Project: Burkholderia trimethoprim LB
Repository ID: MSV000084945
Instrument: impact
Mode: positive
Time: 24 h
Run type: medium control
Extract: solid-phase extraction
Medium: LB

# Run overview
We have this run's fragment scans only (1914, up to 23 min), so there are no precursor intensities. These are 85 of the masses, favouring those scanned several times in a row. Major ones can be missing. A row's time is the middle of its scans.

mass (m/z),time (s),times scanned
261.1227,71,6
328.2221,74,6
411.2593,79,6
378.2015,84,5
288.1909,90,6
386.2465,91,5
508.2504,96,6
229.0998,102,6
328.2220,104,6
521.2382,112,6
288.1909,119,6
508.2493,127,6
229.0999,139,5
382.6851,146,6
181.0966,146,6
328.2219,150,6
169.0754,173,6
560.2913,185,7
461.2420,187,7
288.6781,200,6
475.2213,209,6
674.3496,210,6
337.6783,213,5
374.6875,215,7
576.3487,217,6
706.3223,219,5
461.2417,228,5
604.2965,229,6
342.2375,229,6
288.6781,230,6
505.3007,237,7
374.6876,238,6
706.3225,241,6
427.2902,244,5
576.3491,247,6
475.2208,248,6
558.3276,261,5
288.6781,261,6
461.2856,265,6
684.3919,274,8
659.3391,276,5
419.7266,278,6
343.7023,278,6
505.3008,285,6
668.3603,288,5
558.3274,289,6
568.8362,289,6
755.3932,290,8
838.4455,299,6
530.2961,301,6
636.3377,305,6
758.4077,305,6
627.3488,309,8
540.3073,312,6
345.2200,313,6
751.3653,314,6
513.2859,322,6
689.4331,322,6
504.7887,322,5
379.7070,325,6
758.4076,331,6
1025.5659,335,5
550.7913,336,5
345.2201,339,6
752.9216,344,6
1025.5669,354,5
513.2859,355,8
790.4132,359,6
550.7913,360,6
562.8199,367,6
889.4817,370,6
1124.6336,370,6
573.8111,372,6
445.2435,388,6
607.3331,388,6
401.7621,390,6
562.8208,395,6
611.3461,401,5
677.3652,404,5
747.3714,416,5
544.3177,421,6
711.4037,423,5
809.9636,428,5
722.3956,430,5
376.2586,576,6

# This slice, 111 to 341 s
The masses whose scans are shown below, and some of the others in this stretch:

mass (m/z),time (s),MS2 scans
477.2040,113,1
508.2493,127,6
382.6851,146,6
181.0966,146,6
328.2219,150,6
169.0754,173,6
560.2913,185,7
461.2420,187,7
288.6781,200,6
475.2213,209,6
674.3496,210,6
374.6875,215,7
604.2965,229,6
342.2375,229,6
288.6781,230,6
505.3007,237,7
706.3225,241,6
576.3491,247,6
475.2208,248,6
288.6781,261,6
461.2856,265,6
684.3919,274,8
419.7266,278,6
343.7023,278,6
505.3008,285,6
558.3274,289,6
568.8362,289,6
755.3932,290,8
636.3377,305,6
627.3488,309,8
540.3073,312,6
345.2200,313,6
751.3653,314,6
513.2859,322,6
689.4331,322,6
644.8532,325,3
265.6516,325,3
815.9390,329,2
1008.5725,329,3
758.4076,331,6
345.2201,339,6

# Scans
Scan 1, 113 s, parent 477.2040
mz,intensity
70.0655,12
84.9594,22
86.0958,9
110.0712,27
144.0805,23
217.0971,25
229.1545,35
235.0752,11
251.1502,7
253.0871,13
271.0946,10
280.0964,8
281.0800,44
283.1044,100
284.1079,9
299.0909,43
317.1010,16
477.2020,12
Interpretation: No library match. Ranked ion formulas (unconfirmed): C24H33N2O6S+ 0.32. Fragments with one fitting formula: 144.0805 C10H10N+, 110.0712 C5H8N3+, 86.0958 C5H12N+, 70.0655 C4H8N+.

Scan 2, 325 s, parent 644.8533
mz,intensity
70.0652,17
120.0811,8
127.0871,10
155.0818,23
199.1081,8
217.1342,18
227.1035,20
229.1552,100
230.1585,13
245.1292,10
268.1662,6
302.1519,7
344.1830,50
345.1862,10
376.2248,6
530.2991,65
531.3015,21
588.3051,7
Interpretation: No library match. No confident formula. Fragments with one fitting formula: 127.0871 C6H11N2O+, 70.0652 C4H8N+.

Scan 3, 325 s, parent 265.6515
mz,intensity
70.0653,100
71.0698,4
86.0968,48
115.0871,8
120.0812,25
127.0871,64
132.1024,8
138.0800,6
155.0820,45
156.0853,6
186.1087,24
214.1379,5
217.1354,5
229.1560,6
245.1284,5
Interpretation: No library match. No confident formula.

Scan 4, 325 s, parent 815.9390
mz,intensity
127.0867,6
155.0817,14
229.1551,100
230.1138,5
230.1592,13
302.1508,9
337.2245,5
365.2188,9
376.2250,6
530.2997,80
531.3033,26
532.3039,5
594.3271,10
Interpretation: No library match. No confident formula. Fragments with one fitting formula: 155.0817 C7H11N2O2+, 127.0867 C6H11N2O+.

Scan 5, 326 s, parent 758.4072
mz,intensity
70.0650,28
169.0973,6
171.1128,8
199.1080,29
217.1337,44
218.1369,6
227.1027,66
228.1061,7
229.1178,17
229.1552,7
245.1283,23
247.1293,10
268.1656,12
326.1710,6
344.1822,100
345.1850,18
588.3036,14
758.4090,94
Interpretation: Likely formula C37H55N7O10 ([M+H]+, ion C37H56N7O10+). (p = 0.85). Likely class: Carboxylic acids and derivatives.
Assigned peaks: 70.0650 C4H8N+; 169.0973 C8H13N2O2+; 171.1128 C8H15N2O2+; 199.1080 C9H15N2O3+; 217.1337 C13H17N2O+; 229.1178 C10H17N2O4+; 229.1552 C11H21N2O3+; 245.1283 C14H17N2O2+; 268.1656 C13H22N3O3+; 758.4090 precursor
Ranked candidates for C37H55N7O10 [M+H]+: CC(NC(=O)C(N)C(C)C)C(=O)N1CCCC1C(=O)NC(Cc1ccccc1)C(=O)N1CCCC1C(=O)NC(CCC(=O)O)C(=O)NC(C(=O)O)C(C)C (in silico): 22%; something else: 78%

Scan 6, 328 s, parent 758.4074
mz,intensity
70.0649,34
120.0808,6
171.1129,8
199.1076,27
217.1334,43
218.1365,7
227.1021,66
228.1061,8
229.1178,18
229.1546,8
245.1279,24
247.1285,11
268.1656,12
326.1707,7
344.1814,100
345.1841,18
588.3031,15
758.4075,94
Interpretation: Likely formula C37H55N7O10 ([M+H]+, ion C37H56N7O10+). (p = 0.85). Likely class: Carboxylic acids and derivatives.
Assigned peaks: 70.0649 C4H8N+; 171.1129 C8H15N2O2+; 199.1076 C9H15N2O3+; 217.1334 C13H17N2O+; 227.1021 C10H15N2O4+; 229.1178 C10H17N2O4+; 229.1546 C11H21N2O3+; 245.1279 C14H17N2O2+; 247.1285 C10H19N2O5+; 268.1656 C13H22N3O3+; 588.3031 C29H42N5O8+; 758.4075 precursor
Ranked candidates for C37H55N7O10 [M+H]+: CC(NC(=O)C(N)C(C)C)C(=O)N1CCCC1C(=O)NC(Cc1ccccc1)C(=O)N1CCCC1C(=O)NC(CCC(=O)O)C(=O)NC(C(=O)O)C(C)C (in silico): 22%; something else: 78%

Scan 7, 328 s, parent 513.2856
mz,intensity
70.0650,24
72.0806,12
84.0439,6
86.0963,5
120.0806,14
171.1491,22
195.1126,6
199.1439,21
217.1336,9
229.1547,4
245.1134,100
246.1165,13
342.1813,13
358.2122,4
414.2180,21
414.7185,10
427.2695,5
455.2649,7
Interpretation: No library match. No confident formula. Fragments with one fitting formula: 171.1491 C9H19N2O+, 84.0439 C4H6NO+, 72.0806 C4H10N+, 70.0650 C4H8N+.

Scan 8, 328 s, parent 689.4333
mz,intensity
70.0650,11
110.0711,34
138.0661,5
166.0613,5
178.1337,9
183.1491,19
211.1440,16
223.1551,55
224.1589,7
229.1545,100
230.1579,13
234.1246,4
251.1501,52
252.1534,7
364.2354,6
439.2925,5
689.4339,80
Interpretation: Tentatively CC(C)CC(NC(=O)C1CCCN1C(=O)C(CC(C)C)NC(=O)C1CCCN1C(=O)C(CC(C)C)NC(=O)C(N)Cc1cnc[nH]1)C(=O)O or a related isomer (C34H56N8O7, [M+H]+). (p = 0.51).
Assigned peaks: 70.0650 C4H8N+; 110.0711 C5H8N3+; 138.0661 C6H8N3O+; 166.0613 C7H8N3O2+; 178.1337 C10H16N3+; 211.1440 C11H19N2O2+; 223.1551 C11H19N4O+; 229.1545 C11H21N2O3+; 251.1501 C12H19N4O2+; 689.4339 precursor
Ranked candidates for C34H56N8O7 [M+H]+: CC(C)CC(NC(=O)C1CCCN1C(=O)C(CC(C)C)NC(=O)C1CCCN1C(=O)C(CC(C)C)NC(=O)C(N)Cc1cnc[nH]1)C(=O)O: 31%; CC(C)CC(N)C(=O)NC(Cc1cnc[nH]1)C(=O)NC(CC(C)C)C(=O)N1CCCC1C(=O)NC(CC(C)C)C(=O)N1CCCC1C(=O)O: 4%; something else: 65%

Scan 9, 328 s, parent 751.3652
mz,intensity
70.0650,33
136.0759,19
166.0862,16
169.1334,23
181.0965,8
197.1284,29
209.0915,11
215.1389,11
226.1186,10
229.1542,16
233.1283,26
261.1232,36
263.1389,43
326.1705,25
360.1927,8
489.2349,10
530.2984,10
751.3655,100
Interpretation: Tentatively CC(C)C(NC(=O)C1CCCN1C(=O)C(N)Cc1ccc(O)cc1)C(=O)NC(CCC(=O)O)C(=O)N1CCCC1C(=O)NC(Cc1ccccc1)C(=O)O or a related isomer (C38H50N6O10, [M+H]+). (p = 0.50).
Assigned peaks: 70.0650 C4H8N+; 136.0759 C8H10NO+; 166.0862 C9H12NO2+; 169.1334 C9H17N2O+; 181.0965 C9H13N2O2+; 197.1284 C10H17N2O2+; 209.0915 C10H13N2O3+; 215.1389 C10H19N2O3+; 226.1186 C10H16N3O3+; 229.1542 C11H21N2O3+; 233.1283 C13H17N2O2+; 261.1232 C14H17N2O3+; 263.1389 C14H19N2O3+; 326.1705 C15H24N3O5+; 751.3655 precursor

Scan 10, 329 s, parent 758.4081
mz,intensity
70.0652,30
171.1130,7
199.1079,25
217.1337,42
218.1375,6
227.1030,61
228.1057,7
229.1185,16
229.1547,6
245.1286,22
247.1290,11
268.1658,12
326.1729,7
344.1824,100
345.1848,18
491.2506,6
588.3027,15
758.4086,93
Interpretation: Likely formula C37H55N7O10 ([M+H]+, ion C37H56N7O10+). (p = 0.86). Likely class: Carboxylic acids and derivatives.
Assigned peaks: 70.0652 C4H8N+; 171.1130 C8H15N2O2+; 199.1079 C9H15N2O3+; 217.1337 C13H17N2O+; 229.1547 C11H21N2O3+; 245.1286 C14H17N2O2+; 268.1658 C13H22N3O3+; 326.1729 C16H20N7O+; 588.3027 C29H42N5O8+; 758.4086 precursor
Ranked candidates for C37H55N7O10 [M+H]+: CC(NC(=O)C(N)C(C)C)C(=O)N1CCCC1C(=O)NC(Cc1ccccc1)C(=O)N1CCCC1C(=O)NC(CCC(=O)O)C(=O)NC(C(=O)O)C(C)C (in silico): 22%; something else: 78%

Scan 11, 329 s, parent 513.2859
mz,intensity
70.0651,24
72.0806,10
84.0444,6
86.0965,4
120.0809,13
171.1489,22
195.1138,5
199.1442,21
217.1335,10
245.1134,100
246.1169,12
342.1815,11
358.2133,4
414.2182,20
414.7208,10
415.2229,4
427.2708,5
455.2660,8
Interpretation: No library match. No confident formula. Fragments with one fitting formula: 171.1489 C9H19N2O+, 84.0444 C4H6NO+, 72.0806 C4H10N+, 70.0651 C4H8N+.

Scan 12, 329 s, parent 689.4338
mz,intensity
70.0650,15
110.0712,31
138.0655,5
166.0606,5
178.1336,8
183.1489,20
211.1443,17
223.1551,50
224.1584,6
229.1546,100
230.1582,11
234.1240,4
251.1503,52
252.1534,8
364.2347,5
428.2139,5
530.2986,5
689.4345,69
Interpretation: Tentatively CC(C)CC(NC(=O)C1CCCN1C(=O)C(CC(C)C)NC(=O)C1CCCN1C(=O)C(CC(C)C)NC(=O)C(N)Cc1cnc[nH]1)C(=O)O or a related isomer (C34H56N8O7, [M+H]+). (p = 0.51).
Assigned peaks: 70.0650 C4H8N+; 110.0712 C5H8N3+; 138.0655 C6H8N3O+; 166.0606 C7H8N3O2+; 178.1336 C10H16N3+; 211.1443 C11H19N2O2+; 223.1551 C11H19N4O+; 229.1546 C11H21N2O3+; 234.1240 C12H16N3O2+; 251.1503 C12H19N4O2+; 364.2347 C18H30N5O3+; 428.2139 C18H30N5O7+; 689.4345 precursor
Ranked candidates for C34H56N8O7 [M+H]+: CC(C)CC(NC(=O)C1CCCN1C(=O)C(CC(C)C)NC(=O)C1CCCN1C(=O)C(CC(C)C)NC(=O)C(N)Cc1cnc[nH]1)C(=O)O: 31%; CC(C)CC(N)C(=O)NC(Cc1cnc[nH]1)C(=O)NC(CC(C)C)C(=O)N1CCCC1C(=O)NC(CC(C)C)C(=O)N1CCCC1C(=O)O: 4%; something else: 65%

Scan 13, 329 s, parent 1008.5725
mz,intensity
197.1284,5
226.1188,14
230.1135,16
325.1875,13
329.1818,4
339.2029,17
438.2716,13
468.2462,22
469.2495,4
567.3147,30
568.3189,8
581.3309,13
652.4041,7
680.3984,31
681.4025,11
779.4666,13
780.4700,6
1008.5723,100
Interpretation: Tentatively CCC(C)C(NC(=O)C(CCC(=O)O)NC(=O)C(CC(C)C)NC(=O)C(CCC(N)=O)NC(=O)C1CCCN1C(=O)C(N)C(C)C)C(=O)NC(C(=O)N1CCCC1C(=O)NC(CC(N)=O)C(=O)O)C(C)C or a related isomer (C46H77N11O14, [M+H]+). (p = 0.51).
Assigned peaks: 197.1284 C10H17N2O2+; 226.1188 C10H16N3O3+; 1008.5723 precursor
Ranked candidates for C46H77N11O14 [M+H]+: CCC(C)C(NC(=O)C(CCC(=O)O)NC(=O)C(CC(C)C)NC(=O)C(CCC(N)=O)NC(=O)C1CCCN1C(=O)C(N)C(C)C)C(=O)NC(C(=O)N1CCCC1C(=O)NC(CC(N)=O)C(=O)O)C(C)C: 26%; something else: 74%

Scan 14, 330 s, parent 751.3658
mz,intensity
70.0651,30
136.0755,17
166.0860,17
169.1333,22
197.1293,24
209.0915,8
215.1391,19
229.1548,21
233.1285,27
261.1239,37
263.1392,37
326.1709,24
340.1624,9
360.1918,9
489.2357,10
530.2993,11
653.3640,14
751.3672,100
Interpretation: Tentatively CC(C)C(NC(=O)C1CCCN1C(=O)C(N)Cc1ccc(O)cc1)C(=O)NC(CCC(=O)O)C(=O)N1CCCC1C(=O)NC(Cc1ccccc1)C(=O)O or a related isomer (C38H50N6O10, [M+H]+). (p = 0.50).
Assigned peaks: 70.0651 C4H8N+; 136.0755 C8H10NO+; 166.0860 C9H12NO2+; 169.1333 C9H17N2O+; 209.0915 C10H13N2O3+; 215.1391 C10H19N2O3+; 229.1548 C11H21N2O3+; 233.1285 C13H17N2O2+; 261.1239 C14H17N2O3+; 263.1392 C14H19N2O3+; 326.1709 C15H24N3O5+; 360.1918 C19H26N3O4+; 530.2993 C32H40N3O4+; 653.3640 C34H49N6O7+ (loss of C4H2O3); 751.3672 precursor

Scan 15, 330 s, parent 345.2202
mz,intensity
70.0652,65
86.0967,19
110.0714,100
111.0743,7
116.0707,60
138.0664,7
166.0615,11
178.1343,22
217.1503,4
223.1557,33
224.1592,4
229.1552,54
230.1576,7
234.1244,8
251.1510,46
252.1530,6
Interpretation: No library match. No confident formula. Fragments with one fitting formula: 116.0707 C5H10NO2+, 86.0967 C5H12N+, 70.0652 C4H8N+.

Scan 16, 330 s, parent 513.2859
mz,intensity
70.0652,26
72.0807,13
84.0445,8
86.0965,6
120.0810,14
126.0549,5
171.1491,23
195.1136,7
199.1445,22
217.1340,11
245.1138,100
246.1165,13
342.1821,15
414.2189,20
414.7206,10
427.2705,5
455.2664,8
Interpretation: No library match. No confident formula. Fragments with one fitting formula: 171.1491 C9H19N2O+, 86.0965 C5H12N+, 84.0445 C4H6NO+, 72.0807 C4H10N+, 70.0652 C4H8N+.

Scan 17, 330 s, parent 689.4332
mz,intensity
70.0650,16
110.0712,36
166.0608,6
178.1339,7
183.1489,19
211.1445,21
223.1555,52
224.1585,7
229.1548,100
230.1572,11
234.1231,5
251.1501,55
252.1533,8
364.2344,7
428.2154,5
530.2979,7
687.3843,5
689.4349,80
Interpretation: Tentatively CC(C)CC(NC(=O)C1CCCN1C(=O)C(CC(C)C)NC(=O)C1CCCN1C(=O)C(CC(C)C)NC(=O)C(N)Cc1cnc[nH]1)C(=O)O or a related isomer (C34H56N8O7, [M+H]+). (p = 0.51).
Assigned peaks: 70.0650 C4H8N+; 110.0712 C5H8N3+; 166.0608 C7H8N3O2+; 178.1339 C10H16N3+; 211.1445 C11H19N2O2+; 223.1555 C11H19N4O+; 229.1548 C11H21N2O3+; 234.1231 C12H16N3O2+; 251.1501 C12H19N4O2+; 364.2344 C18H30N5O3+; 689.4349 precursor
Ranked candidates for C34H56N8O7 [M+H]+: CC(C)CC(NC(=O)C1CCCN1C(=O)C(CC(C)C)NC(=O)C1CCCN1C(=O)C(CC(C)C)NC(=O)C(N)Cc1cnc[nH]1)C(=O)O: 31%; CC(C)CC(N)C(=O)NC(Cc1cnc[nH]1)C(=O)NC(CC(C)C)C(=O)N1CCCC1C(=O)NC(CC(C)C)C(=O)N1CCCC1C(=O)O: 4%; something else: 65%

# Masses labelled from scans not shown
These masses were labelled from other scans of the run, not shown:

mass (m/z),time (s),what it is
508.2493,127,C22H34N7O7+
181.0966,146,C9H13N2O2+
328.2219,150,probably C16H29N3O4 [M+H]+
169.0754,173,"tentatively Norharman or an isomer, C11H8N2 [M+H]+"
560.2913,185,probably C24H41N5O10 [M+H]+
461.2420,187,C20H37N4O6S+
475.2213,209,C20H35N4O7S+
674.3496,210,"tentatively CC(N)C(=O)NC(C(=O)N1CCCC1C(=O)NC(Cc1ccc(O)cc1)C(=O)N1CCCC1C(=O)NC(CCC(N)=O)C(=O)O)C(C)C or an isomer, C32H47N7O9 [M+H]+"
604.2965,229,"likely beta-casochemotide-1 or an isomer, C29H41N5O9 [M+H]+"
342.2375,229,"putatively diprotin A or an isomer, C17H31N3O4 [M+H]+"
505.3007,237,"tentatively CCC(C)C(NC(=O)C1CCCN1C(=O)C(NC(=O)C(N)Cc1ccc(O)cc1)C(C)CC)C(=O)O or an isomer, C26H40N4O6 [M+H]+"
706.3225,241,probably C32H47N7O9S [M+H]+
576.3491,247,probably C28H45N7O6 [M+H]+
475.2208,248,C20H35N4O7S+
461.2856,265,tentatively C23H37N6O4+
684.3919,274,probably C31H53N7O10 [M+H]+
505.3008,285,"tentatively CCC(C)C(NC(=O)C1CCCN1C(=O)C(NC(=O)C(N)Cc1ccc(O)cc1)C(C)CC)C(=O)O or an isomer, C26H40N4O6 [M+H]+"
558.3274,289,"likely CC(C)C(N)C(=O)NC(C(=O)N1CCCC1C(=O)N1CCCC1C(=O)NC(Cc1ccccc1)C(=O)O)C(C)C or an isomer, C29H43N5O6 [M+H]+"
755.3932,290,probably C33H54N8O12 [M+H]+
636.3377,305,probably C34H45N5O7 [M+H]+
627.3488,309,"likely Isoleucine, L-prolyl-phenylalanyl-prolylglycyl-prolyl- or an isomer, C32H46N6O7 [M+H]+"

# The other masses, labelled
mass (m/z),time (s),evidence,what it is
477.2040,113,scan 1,unknown
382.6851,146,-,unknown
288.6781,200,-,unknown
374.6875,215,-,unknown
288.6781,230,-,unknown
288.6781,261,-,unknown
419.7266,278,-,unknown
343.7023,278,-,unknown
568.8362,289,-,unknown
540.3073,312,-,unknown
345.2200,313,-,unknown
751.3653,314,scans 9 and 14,"tentatively CC(C)C(NC(=O)C1CCCN1C(=O)C(N)Cc1ccc(O)cc1)C(=O)NC(CCC(=O)O)C(=O)N1CCCC1C(=O)NC(Cc1ccccc1)C(=O)O or an isomer, C38H50N6O10 [M+H]+"
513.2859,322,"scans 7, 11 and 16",unknown
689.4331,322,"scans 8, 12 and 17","tentatively CC(C)CC(NC(=O)C1CCCN1C(=O)C(CC(C)C)NC(=O)C1CCCN1C(=O)C(CC(C)C)NC(=O)C(N)Cc1cnc[nH]1)C(=O)O or an isomer, C34H56N8O7 [M+H]+"
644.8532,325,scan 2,unknown
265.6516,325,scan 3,unknown
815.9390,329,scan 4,unknown
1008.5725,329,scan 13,"tentatively CCC(C)C(NC(=O)C(CCC(=O)O)NC(=O)C(CC(C)C)NC(=O)C(CCC(N)=O)NC(=O)C1CCCN1C(=O)C(N)C(C)C)C(=O)NC(C(=O)N1CCCC1C(=O)NC(CC(N)=O)C(=O)O)C(C)C or an isomer, C46H77N11O14 [M+H]+"
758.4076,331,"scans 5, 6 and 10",probably C37H55N7O10 [M+H]+
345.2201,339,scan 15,unknown